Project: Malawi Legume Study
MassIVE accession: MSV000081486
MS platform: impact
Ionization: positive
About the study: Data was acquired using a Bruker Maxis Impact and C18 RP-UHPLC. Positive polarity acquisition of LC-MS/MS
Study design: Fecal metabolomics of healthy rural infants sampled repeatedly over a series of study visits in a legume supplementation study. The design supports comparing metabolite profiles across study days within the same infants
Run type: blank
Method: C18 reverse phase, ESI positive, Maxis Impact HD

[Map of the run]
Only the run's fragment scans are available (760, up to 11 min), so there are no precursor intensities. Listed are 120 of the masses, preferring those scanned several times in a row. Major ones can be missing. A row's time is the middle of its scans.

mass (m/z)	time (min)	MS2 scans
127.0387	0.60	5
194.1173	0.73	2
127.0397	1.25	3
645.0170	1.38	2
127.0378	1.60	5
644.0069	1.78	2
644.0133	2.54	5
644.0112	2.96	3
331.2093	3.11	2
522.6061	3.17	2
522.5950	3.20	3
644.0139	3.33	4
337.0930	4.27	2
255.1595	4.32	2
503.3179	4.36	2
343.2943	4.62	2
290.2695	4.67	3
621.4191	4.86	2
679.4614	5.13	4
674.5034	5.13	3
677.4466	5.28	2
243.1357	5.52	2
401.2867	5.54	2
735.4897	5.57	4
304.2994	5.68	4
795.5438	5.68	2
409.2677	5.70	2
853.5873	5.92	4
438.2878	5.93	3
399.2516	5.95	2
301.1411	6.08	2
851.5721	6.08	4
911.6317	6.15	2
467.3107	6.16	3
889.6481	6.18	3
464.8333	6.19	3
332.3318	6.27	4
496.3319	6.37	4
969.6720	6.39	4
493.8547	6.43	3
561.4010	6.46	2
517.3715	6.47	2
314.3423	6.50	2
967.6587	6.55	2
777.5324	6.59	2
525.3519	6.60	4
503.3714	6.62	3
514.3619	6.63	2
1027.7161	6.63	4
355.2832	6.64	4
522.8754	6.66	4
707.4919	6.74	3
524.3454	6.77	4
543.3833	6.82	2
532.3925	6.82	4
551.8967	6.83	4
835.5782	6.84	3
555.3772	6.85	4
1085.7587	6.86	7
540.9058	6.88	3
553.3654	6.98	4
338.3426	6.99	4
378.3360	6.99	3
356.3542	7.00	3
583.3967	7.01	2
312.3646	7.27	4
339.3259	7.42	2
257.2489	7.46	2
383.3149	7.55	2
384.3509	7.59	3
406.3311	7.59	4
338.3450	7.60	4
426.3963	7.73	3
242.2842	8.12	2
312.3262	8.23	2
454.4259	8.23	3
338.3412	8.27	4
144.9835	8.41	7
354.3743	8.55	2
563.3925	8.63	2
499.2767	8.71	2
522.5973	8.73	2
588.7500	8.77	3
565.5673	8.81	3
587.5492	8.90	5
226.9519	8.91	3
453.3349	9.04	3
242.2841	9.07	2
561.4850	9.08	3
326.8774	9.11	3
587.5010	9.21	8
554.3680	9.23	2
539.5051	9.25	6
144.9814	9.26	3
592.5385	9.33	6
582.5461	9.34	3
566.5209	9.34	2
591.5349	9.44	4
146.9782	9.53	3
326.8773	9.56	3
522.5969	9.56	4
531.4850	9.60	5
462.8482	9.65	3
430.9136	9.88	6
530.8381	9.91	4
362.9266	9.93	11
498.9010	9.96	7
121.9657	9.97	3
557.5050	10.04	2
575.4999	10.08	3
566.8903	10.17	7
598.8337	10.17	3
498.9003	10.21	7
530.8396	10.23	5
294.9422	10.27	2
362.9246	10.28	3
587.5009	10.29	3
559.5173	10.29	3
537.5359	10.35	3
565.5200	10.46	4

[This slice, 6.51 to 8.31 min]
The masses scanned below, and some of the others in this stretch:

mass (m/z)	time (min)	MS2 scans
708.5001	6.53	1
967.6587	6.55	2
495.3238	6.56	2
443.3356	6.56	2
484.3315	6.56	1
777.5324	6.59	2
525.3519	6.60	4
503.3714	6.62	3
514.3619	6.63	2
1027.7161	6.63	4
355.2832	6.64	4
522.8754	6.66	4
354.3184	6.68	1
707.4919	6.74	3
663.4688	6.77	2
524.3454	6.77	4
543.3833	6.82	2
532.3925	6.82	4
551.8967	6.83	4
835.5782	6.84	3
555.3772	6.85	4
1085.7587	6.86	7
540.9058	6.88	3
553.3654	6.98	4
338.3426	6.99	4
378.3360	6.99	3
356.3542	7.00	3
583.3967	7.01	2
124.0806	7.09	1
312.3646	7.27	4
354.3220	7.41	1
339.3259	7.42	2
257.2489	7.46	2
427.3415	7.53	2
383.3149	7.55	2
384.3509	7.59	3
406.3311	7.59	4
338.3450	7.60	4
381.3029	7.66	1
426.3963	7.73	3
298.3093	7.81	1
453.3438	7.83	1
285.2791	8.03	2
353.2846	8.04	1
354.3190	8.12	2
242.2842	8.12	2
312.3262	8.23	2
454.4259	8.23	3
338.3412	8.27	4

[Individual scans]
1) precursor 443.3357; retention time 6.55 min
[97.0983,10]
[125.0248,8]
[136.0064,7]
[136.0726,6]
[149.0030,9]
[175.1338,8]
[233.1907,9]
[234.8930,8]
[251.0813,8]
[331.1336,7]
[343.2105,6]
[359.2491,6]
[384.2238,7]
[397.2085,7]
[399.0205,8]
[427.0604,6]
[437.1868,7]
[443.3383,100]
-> Best ion formula, uncertain: C23H48NaO6+. This ion alone may not settle the call.

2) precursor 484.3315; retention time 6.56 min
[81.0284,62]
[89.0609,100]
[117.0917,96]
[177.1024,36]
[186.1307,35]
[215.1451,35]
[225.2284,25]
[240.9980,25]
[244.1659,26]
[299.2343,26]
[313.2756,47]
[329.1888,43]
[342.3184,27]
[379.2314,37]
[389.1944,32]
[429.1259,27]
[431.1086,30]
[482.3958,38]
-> Low-mass fragments fit 117.0917 C6H13O2+, 89.0609 C4H9O2+. Commonly read as 89.0609 (polyethylene glycol unit), though other structures fit.

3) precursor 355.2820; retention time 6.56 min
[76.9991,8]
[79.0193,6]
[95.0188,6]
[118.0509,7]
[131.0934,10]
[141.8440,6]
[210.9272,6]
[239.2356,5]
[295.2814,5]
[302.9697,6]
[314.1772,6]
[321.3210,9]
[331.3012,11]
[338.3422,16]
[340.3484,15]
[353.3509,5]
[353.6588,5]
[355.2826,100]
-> Best ion formula, uncertain: C21H39O4+. This scan alone may not settle the call.

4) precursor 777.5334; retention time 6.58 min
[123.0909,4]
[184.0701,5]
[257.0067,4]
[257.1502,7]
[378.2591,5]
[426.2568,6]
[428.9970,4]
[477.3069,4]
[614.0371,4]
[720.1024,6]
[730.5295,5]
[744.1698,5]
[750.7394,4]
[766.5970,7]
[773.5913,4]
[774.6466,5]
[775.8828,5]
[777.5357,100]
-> Best ion formula, uncertain: C40H78N2O10P+. This scan alone may not settle the call.

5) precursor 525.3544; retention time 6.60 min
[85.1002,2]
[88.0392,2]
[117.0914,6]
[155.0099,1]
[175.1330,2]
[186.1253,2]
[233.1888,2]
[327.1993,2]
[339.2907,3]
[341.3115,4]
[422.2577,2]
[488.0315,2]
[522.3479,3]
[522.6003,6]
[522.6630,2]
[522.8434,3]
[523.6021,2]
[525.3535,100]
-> Best ion formula, uncertain: C31H50NaO5+. This ion alone may not settle the call.

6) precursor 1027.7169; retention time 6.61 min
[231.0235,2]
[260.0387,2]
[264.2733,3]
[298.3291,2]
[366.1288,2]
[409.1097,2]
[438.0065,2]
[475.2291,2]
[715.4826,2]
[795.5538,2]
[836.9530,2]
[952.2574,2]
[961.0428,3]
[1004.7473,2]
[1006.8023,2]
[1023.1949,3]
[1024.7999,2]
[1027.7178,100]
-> Best ion formula, uncertain: C51H104NaO18+. This ion alone may not settle the call.

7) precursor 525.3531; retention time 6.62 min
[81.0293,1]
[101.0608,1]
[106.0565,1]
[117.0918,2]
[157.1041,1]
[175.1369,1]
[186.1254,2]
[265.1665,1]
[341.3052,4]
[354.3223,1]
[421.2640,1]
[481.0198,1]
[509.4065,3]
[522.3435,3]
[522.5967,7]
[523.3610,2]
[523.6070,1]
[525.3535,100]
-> Low-mass fragments fit 117.0918 C6H13O2+, 101.0608 C5H9O2+.

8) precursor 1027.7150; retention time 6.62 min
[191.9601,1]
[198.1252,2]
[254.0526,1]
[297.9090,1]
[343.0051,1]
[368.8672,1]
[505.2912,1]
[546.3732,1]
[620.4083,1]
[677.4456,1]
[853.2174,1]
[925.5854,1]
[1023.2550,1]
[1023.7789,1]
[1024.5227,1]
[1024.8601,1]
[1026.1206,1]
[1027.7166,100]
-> Best ion formula, uncertain: C51H104NaO18+. This ion alone may not settle the call.

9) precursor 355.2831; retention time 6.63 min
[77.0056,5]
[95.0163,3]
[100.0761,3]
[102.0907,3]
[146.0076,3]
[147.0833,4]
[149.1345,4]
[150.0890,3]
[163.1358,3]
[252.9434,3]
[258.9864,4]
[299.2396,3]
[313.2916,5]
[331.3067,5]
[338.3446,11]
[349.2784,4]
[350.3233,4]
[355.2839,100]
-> The ion is C21H39O4+. This scan alone may not settle the call.

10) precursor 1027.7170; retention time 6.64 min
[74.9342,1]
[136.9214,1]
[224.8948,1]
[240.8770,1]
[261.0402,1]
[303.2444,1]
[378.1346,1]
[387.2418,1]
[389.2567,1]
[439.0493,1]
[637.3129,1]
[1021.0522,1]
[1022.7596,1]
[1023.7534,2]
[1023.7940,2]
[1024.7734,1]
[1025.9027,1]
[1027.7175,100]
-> Best ion formula, uncertain: C51H104NaO18+. This ion alone may not settle the call.

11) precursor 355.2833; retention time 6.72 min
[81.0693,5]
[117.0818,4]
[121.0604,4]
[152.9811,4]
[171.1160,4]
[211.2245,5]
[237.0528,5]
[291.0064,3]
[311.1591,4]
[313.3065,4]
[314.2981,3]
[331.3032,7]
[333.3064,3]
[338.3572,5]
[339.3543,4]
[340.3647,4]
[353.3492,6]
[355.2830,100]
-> The ion is C21H39O4+. This scan alone may not settle the call.

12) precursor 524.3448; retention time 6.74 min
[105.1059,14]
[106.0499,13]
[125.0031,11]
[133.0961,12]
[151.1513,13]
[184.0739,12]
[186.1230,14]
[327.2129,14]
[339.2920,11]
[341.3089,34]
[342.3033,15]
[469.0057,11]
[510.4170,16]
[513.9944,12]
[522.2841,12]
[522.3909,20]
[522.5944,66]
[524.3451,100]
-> Low-mass fragments fit 133.0961 C5H13N2O2+, 106.0499 C3H8NO3+.

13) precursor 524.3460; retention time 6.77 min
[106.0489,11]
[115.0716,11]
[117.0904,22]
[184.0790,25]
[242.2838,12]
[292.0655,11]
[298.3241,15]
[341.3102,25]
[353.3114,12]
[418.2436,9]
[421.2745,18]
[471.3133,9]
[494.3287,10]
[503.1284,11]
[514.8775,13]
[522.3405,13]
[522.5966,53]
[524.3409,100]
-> Low-mass fragments fit 106.0489 C3H8NO3+.

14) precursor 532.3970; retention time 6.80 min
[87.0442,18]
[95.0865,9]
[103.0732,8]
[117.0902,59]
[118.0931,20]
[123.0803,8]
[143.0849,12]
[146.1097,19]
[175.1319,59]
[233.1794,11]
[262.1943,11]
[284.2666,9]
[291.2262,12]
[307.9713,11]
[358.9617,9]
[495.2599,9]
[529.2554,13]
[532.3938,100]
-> Low-mass fragments fit 95.0865 C7H11+, 87.0442 C4H7O2+.

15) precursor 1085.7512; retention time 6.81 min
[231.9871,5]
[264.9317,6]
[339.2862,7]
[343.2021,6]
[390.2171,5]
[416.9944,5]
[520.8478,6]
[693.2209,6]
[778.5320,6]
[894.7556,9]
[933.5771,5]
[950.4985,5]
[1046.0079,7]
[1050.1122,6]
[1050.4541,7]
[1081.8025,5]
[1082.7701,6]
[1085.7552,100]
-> Best ion formula, uncertain: C54H110NaO19+. This ion alone may not settle the call.

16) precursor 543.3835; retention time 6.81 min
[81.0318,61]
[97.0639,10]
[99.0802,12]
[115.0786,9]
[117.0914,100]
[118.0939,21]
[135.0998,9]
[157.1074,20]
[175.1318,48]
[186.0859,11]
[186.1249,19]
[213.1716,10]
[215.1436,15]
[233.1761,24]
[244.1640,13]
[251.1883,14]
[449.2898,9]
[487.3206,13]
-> Precursor loses C4H8 to 487.3206.

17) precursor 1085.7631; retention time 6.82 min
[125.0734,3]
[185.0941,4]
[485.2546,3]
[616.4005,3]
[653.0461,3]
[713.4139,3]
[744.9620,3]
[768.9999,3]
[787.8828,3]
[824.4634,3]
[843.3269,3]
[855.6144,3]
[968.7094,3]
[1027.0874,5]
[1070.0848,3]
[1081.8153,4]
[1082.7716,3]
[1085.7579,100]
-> Best ion formula, uncertain: C54H110NaO19+. This ion alone may not settle the call.

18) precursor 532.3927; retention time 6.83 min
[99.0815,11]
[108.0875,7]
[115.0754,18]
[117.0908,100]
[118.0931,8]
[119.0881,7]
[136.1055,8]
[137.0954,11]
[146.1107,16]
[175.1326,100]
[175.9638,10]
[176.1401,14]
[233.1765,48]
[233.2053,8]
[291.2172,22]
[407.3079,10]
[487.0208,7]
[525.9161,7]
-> Low-mass fragments fit 99.0815 C6H11O+.

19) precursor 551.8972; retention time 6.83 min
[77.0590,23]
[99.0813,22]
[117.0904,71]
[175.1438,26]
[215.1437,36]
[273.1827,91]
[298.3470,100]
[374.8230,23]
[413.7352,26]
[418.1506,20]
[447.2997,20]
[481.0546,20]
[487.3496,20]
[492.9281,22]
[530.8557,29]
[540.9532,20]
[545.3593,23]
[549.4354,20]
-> Low-mass fragments fit 99.0813 C6H11O+, 77.0590 C3H9O2+.

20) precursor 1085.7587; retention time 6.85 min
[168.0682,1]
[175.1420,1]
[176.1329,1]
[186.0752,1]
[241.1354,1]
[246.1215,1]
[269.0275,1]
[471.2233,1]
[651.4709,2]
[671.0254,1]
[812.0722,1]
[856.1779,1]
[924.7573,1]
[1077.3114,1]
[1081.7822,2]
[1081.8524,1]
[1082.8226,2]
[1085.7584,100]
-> Best ion formula, uncertain: C54H110NaO19+. This ion alone may not settle the call.

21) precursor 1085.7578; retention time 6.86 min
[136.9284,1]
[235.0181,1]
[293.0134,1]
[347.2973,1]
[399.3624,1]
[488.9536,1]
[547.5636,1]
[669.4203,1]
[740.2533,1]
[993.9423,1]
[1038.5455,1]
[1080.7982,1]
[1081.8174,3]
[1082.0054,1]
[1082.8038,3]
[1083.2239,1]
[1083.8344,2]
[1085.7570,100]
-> The ion is C54H110NaO19+. This ion alone may not settle the call.

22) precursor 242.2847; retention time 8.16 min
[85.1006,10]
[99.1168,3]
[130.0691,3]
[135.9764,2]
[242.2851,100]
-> The ion is C16H36N+. Confidence 1.00. Likely class: Organonitrogen compounds.
Peak formulas, by exact mass:
  242.2851 C16H36N+ precursor
  99.1168 C7H15+ loss of C9H21N
  85.1006 C6H13+ loss of C10H23N

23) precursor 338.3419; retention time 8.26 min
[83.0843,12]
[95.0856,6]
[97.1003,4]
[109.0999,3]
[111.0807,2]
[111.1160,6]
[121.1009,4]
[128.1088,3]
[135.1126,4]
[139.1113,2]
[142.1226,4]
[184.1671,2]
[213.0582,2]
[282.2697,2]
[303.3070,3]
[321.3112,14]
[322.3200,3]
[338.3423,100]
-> The ion is C22H44NO+.

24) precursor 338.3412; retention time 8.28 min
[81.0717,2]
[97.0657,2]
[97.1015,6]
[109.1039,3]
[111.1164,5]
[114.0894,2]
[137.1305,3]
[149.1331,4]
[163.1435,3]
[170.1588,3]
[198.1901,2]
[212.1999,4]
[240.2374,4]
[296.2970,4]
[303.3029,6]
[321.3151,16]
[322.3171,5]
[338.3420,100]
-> Tentatively the lipid FA 22:1 amide (C22H43NO, [M+H]+). This scan alone may not settle the call. Confidence 0.58.
Peak formulas, by exact mass:
  338.3420 C22H44NO+ precursor
  321.3151 C22H41O+ loss of NH3
  303.3029 C22H39+ loss of H2O + NH3
  296.2970 C19H38NO+ loss of C3H6
  212.1999 C13H26NO+ loss of C9H18
  149.1331 C11H17+
  111.1164 C8H15+
  97.1015 C7H13+
  97.0657 C6H9O+

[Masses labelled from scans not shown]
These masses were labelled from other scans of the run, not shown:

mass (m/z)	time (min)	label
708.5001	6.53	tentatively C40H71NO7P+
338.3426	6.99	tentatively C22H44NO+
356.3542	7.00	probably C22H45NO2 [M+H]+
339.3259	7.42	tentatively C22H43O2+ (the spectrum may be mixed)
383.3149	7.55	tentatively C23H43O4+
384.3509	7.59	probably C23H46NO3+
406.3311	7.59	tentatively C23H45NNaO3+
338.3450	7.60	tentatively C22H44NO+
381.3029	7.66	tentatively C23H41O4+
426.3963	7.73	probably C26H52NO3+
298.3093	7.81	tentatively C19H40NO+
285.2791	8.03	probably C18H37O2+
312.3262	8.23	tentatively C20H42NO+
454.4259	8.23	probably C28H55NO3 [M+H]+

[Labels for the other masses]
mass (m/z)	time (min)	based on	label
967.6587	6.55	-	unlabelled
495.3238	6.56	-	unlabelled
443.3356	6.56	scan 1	tentatively C23H48NaO6+
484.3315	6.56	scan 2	unlabelled
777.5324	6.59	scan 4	tentatively C40H78N2O10P+
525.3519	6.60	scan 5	tentatively C31H50NaO5+
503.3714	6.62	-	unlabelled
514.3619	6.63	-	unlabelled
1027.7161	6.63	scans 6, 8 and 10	tentatively C51H104NaO18+
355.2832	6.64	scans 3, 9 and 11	tentatively C21H39O4+
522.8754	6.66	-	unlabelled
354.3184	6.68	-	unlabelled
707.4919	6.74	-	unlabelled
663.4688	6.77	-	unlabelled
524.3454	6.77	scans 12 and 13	unlabelled
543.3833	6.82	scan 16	unlabelled
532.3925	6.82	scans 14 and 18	unlabelled
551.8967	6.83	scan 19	unlabelled
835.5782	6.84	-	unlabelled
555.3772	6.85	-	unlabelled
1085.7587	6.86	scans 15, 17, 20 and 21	tentatively C54H110NaO19+
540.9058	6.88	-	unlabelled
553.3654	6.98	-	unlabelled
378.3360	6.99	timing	probably [M+Na]+ of the molecule that gives 356.3542 (C22H45NO2)
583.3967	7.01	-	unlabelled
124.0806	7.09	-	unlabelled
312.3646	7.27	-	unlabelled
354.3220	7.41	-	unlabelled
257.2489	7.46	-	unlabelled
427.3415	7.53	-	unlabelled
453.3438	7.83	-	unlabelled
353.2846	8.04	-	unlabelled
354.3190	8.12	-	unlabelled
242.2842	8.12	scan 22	C16H36N+
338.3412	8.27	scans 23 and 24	tentatively FA 22:1 amide, C22H43NO [M+H]+, usually a lab contaminant

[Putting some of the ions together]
- At 7.00 min, 2 masses probably come from one molecule, C22H45NO2: 356.3542 [M+H]+ and 378.3360 [M+Na]+.